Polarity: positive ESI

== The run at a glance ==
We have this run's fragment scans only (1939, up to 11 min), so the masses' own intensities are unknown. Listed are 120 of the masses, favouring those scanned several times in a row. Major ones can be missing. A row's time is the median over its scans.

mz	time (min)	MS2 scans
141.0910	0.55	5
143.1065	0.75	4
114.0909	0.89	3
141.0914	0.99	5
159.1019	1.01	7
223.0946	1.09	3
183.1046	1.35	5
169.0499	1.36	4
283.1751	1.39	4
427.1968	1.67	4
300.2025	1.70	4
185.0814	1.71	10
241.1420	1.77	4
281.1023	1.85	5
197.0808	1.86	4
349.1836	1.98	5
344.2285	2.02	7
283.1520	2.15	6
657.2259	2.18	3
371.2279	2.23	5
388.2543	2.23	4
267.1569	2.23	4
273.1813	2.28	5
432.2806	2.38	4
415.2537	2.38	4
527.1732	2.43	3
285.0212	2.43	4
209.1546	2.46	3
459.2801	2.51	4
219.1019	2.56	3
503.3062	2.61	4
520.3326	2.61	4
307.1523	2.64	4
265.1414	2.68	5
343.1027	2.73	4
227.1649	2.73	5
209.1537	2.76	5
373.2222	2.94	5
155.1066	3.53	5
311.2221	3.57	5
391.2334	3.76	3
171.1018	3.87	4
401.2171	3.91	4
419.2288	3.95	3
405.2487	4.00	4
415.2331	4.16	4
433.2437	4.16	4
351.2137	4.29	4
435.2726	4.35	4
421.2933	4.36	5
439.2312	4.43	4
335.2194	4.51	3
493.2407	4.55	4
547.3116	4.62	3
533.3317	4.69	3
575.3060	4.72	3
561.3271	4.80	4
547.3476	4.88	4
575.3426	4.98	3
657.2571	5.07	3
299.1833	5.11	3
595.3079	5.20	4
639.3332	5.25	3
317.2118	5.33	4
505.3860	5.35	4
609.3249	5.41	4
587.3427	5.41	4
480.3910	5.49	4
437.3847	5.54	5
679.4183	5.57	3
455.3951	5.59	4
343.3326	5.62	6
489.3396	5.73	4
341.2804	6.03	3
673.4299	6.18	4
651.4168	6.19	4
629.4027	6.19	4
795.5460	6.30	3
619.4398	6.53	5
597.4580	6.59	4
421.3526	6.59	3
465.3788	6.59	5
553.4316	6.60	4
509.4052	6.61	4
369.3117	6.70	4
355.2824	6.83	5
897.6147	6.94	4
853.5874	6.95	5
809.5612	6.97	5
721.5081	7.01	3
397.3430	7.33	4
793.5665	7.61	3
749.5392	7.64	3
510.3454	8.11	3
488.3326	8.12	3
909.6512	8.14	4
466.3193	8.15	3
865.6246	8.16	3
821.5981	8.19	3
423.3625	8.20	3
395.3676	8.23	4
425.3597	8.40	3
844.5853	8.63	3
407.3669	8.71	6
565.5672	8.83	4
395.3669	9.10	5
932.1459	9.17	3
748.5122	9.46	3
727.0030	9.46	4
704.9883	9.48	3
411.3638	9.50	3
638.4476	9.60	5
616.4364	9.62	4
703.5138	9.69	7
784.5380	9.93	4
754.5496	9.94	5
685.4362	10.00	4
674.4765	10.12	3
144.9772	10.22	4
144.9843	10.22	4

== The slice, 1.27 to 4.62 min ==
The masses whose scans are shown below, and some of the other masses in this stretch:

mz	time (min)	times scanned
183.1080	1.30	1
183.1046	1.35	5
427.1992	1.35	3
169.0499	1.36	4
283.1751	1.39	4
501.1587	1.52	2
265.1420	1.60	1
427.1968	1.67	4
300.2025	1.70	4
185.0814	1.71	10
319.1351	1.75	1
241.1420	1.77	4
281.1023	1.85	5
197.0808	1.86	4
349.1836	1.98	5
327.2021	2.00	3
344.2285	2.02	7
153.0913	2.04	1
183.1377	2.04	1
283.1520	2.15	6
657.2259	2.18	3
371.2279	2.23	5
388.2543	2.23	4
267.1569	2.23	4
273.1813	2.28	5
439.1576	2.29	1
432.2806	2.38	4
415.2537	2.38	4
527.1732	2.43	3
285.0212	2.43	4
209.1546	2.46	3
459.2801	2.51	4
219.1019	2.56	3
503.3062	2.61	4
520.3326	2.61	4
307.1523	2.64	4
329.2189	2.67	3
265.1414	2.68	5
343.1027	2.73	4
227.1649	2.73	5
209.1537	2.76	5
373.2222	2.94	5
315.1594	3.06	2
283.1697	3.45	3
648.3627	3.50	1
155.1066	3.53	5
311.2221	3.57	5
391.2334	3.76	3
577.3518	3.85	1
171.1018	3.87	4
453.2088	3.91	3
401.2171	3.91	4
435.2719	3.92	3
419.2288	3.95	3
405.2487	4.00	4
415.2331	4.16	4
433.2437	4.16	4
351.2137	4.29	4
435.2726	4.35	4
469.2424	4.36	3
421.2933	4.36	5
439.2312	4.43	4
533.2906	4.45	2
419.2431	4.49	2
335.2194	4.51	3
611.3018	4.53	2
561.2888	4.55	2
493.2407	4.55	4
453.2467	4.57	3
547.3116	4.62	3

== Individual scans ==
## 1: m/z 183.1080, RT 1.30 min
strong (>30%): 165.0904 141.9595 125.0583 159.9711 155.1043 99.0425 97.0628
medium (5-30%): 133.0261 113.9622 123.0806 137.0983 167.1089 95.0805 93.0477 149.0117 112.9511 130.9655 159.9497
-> No confident formula. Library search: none.

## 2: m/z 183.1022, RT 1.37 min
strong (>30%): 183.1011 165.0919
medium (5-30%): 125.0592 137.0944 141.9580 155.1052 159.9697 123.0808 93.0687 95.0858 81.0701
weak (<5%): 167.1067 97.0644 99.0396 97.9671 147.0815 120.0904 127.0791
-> Ion formula C10H15O3+; adduct and structure open. A better scan would help confirm this.

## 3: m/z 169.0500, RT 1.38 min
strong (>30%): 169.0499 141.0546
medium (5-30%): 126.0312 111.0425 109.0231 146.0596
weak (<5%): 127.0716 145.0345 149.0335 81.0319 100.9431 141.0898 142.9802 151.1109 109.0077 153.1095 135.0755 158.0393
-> C8H9O4+; most likely C8H8O4 as [M+H]+. No structure assigned. Confidence 0.94.
Annotated peaks:
126.0312 = C6H6O3+•
141.0546 = C7H9O3+ loss of CO
169.0499 = C8H9O4+ (precursor)
Candidates for C8H8O4 [M+H]+, with the chance of each:
2,6-Dimethoxyquinone, COC1=CC(=O)C=C(OC)C1=O: 26%
3-hydroxy-4-methoxy-6-oxocyclohexa-2,4-diene-1-carbaldehyde, COC1=CC(=O)C(C=O)C=C1O: 6%
Citreopyrone C, COc1cc(=O)oc(C=O)c1C: 6%
none of these: 62%

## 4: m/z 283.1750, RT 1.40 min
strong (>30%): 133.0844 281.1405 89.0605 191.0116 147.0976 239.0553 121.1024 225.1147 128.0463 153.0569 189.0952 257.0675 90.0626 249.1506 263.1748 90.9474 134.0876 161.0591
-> Ion formula C12H27O7+; adduct and structure open. A better scan would help confirm this.

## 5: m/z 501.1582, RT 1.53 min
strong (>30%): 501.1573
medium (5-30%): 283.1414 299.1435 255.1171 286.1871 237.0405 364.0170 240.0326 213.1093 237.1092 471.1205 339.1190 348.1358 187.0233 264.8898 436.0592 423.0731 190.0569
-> Tentative composition C20H30NaO13+. A better scan would help confirm this.

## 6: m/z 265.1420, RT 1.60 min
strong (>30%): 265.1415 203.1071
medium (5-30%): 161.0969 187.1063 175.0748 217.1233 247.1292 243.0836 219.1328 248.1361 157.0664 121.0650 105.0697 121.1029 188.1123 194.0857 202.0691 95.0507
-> Tentative composition C15H21O4+. A better scan would help confirm this.

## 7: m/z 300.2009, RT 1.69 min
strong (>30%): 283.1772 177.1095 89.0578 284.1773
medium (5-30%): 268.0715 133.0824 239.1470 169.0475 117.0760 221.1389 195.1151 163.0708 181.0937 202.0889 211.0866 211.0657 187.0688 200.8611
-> Tentative composition C12H30NO7+. A better scan would help confirm this.

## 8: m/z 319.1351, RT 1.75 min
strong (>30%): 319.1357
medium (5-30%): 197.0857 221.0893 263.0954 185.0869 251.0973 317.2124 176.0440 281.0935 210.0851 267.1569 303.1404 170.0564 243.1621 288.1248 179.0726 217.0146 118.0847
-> Tentative composition C12H24NaO8+. A better scan would help confirm this.

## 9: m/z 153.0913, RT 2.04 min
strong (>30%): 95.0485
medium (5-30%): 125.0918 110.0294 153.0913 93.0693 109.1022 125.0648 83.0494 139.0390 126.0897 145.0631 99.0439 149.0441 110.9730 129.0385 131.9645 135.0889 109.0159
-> C9H13O2+; most likely C9H12O2 as [M+H]+. No structure assigned. Confidence 0.85.
Annotated peaks:
83.0494 = C5H7O+ loss of C4H6O
93.0693 = C7H9+ loss of C2H4O2
95.0485 = C6H7O+ loss of C3H6O
99.0439 = C5H7O2+ loss of C4H6
153.0913 = C9H13O2+ (precursor)
Candidates for C9H12O2 [M+H]+, with the chance of each:
Cumene hydroperoxide, CC(C)(OO)c1ccccc1: 13%
none of these: 87%

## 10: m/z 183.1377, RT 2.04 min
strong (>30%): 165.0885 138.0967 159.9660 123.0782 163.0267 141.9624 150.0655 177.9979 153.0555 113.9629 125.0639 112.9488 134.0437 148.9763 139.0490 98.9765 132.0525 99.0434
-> Tentative composition C11H19O2+. Much of the strong signal is not assigned to this ion.

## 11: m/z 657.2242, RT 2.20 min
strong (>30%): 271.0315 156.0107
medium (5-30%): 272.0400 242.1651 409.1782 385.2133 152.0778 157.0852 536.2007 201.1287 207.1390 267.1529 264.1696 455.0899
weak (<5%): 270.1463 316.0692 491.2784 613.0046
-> C34H36F3N2O6S+ fits the precursor's mass; [M+H]+ of C34H35F3N2O6S. Structure not assigned.
Annotated peaks:
157.0852 = C8H13O3+
201.1287 = C11H18FO2+
207.1390 = C10H20FO3+
270.1463 = C15H19F3N+
272.0400 = C8H12F2NO5S+
455.0899 = C25H18F3O3S+

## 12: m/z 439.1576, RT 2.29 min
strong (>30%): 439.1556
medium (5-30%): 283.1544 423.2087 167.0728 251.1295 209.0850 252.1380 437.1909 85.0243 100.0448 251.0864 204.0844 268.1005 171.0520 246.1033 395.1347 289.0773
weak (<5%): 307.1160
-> Tentative composition C19H28NaO10+. Another ion of the same compound would help confirm this.

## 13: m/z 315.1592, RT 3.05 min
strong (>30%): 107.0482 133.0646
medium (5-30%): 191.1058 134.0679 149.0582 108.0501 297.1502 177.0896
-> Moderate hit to Platyphyllonol, c1cc(CCC(O)CC(=O)CCc2ccc(O)cc2)ccc1O; C19H22O4 as [M+H]+. The formula is firmer than the structure. Belongs to Diarylheptanoids.
Annotated peaks:
107.0482 = C7H7O+
133.0646 = C9H9O+ loss of C10H14O3

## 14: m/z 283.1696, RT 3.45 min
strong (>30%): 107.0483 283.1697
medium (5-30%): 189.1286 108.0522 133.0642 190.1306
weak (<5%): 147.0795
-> Ion formula C19H23O2+; adduct and structure open. Confidence 1.00.
Annotated peaks:
107.0483 = C7H7O+ loss of C12H16O
133.0642 = C9H9O+ loss of C10H14O
147.0795 = C10H11O+ loss of C9H12O
Candidates for C19H24O3 [M+H-H2O]+, with the chance of each:
Centrolobol, Oc1ccc(CCCCC(O)CCc2ccc(O)cc2)cc1: 10%
none of these: 90%

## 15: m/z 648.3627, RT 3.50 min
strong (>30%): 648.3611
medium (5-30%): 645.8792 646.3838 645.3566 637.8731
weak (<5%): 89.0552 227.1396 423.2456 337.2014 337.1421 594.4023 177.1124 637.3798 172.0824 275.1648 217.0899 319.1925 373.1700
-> No confident formula. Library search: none.

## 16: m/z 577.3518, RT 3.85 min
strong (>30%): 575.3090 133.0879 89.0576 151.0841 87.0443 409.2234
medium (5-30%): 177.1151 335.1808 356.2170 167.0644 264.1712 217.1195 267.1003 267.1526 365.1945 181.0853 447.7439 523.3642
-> By mass alone: 87.0443 C4H7O2+. No confident formula. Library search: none.

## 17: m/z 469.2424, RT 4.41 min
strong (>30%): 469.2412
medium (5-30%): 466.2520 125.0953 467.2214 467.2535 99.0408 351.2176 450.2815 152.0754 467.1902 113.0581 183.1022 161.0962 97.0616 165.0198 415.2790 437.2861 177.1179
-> Tentative composition C23H34N4NaO5+. Another ion of the same compound would help confirm this.

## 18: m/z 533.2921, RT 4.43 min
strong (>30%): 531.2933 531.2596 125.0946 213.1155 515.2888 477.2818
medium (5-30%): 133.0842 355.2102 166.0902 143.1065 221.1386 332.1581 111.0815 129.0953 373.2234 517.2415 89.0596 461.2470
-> Tentative composition C24H46NaO11+. The call may need more than this one scan.

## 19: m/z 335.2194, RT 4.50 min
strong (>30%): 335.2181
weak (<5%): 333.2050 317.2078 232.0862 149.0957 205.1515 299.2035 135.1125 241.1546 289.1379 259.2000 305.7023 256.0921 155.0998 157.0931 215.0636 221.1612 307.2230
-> Tentative composition C18H32NaO4+.

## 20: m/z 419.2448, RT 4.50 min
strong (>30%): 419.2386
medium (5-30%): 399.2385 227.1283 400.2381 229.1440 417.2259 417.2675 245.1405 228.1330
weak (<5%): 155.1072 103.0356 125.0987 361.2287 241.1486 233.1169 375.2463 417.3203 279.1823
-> Losses from the precursor: HF to 399.2385. No confident formula. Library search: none.

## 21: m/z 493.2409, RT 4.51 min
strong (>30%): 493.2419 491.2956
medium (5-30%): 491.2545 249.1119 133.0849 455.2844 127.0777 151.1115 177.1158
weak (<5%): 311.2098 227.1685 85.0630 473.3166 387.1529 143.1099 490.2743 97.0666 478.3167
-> Tentative composition C24H38NaO9+. Another ion of the same compound would help confirm this.

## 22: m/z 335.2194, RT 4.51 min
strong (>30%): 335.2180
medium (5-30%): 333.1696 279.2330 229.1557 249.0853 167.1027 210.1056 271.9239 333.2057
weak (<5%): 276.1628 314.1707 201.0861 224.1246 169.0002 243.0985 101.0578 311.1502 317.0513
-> Tentative composition C18H32NaO4+. A better scan would help confirm this.

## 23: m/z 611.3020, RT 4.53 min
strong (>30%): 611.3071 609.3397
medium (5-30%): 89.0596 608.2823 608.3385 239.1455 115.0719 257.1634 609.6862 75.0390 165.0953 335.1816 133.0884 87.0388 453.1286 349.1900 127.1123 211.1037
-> By mass alone: 127.1123 C8H15O+, 89.0596 C4H9O2+. No confident formula. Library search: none.

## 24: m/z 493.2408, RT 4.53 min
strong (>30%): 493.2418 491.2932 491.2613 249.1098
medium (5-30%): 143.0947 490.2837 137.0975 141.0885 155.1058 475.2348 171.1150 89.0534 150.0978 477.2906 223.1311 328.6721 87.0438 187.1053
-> Tentative composition C24H38NaO9+. Another ion of the same compound would help confirm this.

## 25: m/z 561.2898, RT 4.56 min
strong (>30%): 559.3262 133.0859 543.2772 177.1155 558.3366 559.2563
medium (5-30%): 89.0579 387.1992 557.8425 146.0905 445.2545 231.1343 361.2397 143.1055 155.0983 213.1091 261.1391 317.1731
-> Losses from the precursor: H2O to 543.2772. By mass alone: 133.0859 C6H13O3+. No confident formula. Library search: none.

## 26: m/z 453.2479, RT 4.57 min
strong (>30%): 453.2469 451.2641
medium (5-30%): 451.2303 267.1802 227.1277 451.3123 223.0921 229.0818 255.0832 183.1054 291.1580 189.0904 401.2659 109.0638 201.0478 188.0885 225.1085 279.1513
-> Tentative composition C24H37O8+. Another ion of the same compound would help confirm this.

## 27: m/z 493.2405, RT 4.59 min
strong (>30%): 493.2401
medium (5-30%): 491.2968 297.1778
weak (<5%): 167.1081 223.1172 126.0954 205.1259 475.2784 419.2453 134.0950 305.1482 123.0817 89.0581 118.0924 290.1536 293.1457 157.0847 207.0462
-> Tentative composition C24H38NaO9+. Another ion of the same compound would help confirm this.

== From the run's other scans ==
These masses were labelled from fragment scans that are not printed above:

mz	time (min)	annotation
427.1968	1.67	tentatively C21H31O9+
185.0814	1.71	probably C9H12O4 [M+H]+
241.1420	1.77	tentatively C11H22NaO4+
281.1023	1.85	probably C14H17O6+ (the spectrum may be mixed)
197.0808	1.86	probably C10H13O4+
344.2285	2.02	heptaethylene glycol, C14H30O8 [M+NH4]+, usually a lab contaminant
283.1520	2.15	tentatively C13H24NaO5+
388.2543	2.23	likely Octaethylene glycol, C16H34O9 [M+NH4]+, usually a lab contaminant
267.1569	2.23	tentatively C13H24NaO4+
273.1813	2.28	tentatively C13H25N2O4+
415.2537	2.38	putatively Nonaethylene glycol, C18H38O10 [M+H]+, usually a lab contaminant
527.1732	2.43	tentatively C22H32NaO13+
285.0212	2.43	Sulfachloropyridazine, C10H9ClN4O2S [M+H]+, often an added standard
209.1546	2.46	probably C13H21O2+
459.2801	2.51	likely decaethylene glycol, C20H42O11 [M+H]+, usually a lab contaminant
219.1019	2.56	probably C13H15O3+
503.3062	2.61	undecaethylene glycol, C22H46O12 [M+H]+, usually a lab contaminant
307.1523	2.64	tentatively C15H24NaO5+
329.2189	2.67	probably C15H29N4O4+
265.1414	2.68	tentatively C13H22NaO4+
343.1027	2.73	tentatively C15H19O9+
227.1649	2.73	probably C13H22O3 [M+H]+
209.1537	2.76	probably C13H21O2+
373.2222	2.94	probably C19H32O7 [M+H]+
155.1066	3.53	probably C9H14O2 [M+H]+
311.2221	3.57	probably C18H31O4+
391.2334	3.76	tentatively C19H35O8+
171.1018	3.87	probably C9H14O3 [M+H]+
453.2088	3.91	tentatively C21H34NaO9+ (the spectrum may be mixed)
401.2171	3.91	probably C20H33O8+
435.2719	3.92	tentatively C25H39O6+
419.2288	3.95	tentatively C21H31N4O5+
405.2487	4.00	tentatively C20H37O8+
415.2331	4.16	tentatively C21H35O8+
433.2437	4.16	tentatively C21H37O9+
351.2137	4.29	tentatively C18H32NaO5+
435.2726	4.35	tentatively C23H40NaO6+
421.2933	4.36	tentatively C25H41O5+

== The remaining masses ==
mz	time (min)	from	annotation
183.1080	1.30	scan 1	unknown
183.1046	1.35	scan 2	probably C10H15O3+
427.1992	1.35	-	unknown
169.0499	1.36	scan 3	probably C8H8O4 [M+H]+
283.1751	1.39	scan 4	probably C12H27O7+
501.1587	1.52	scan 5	tentatively C20H30NaO13+
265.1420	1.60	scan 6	tentatively C15H21O4+
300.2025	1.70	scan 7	tentatively C12H30NO7+
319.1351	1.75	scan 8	tentatively C12H24NaO8+
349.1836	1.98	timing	probably [M+Na]+ of the molecule that gives 344.2285 (heptaethylene glycol), usually a lab contaminant
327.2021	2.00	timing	probably [M+H]+ of the molecule that gives 344.2285 (heptaethylene glycol), usually a lab contaminant
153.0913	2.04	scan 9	probably C9H12O2 [M+H]+
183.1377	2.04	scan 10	tentatively C11H19O2+ (the spectrum may be mixed)
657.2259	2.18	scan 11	probably C34H35F3N2O6S [M+H]+
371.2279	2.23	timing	probably [M+H]+ of the molecule that gives 388.2543 (likely Octaethylene glycol), usually a lab contaminant
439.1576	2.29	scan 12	tentatively C19H28NaO10+
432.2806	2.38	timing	probably [M+NH4]+ of the molecule that gives 415.2537 (putatively Nonaethylene glycol), usually a lab contaminant
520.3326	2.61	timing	probably [M+NH4]+ of the molecule that gives 503.3062 (undecaethylene glycol), usually a lab contaminant
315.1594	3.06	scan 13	tentatively Platyphyllonol or an isomer, C19H22O4 [M+H]+
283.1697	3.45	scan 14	C19H23O2+
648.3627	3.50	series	probably a PEG-type polymer or detergent, in a series with steps of C2H4O
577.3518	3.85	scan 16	unknown
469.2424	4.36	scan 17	tentatively C23H34N4NaO5+
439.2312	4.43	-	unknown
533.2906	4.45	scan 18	tentatively C24H46NaO11+
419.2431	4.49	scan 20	unknown
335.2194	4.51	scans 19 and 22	tentatively C18H32NaO4+
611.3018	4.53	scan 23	unknown
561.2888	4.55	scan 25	unknown
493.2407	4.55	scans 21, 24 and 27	tentatively C24H38NaO9+
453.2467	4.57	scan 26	tentatively C24H37O8+
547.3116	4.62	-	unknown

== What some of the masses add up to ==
- At 2.02 min, 3 masses probably come from one molecule, heptaethylene glycol (C14H30O8), usually a lab contaminant: 344.2285 [M+NH4]+, 327.2021 [M+H]+ and 349.1836 [M+Na]+.
- At 2.23 min, 2 masses probably come from one molecule, likely Octaethylene glycol (C16H34O9), usually a lab contaminant: 388.2543 [M+NH4]+ and 371.2279 [M+H]+.
- At 2.38 min, 2 masses probably come from one molecule, putatively Nonaethylene glycol (C18H38O10), usually a lab contaminant: 415.2537 [M+H]+ and 432.2806 [M+NH4]+.
- At 2.61 min, 2 masses probably come from one molecule, undecaethylene glycol (C22H46O12), usually a lab contaminant: 503.3062 [M+H]+ and 520.3326 [M+NH4]+.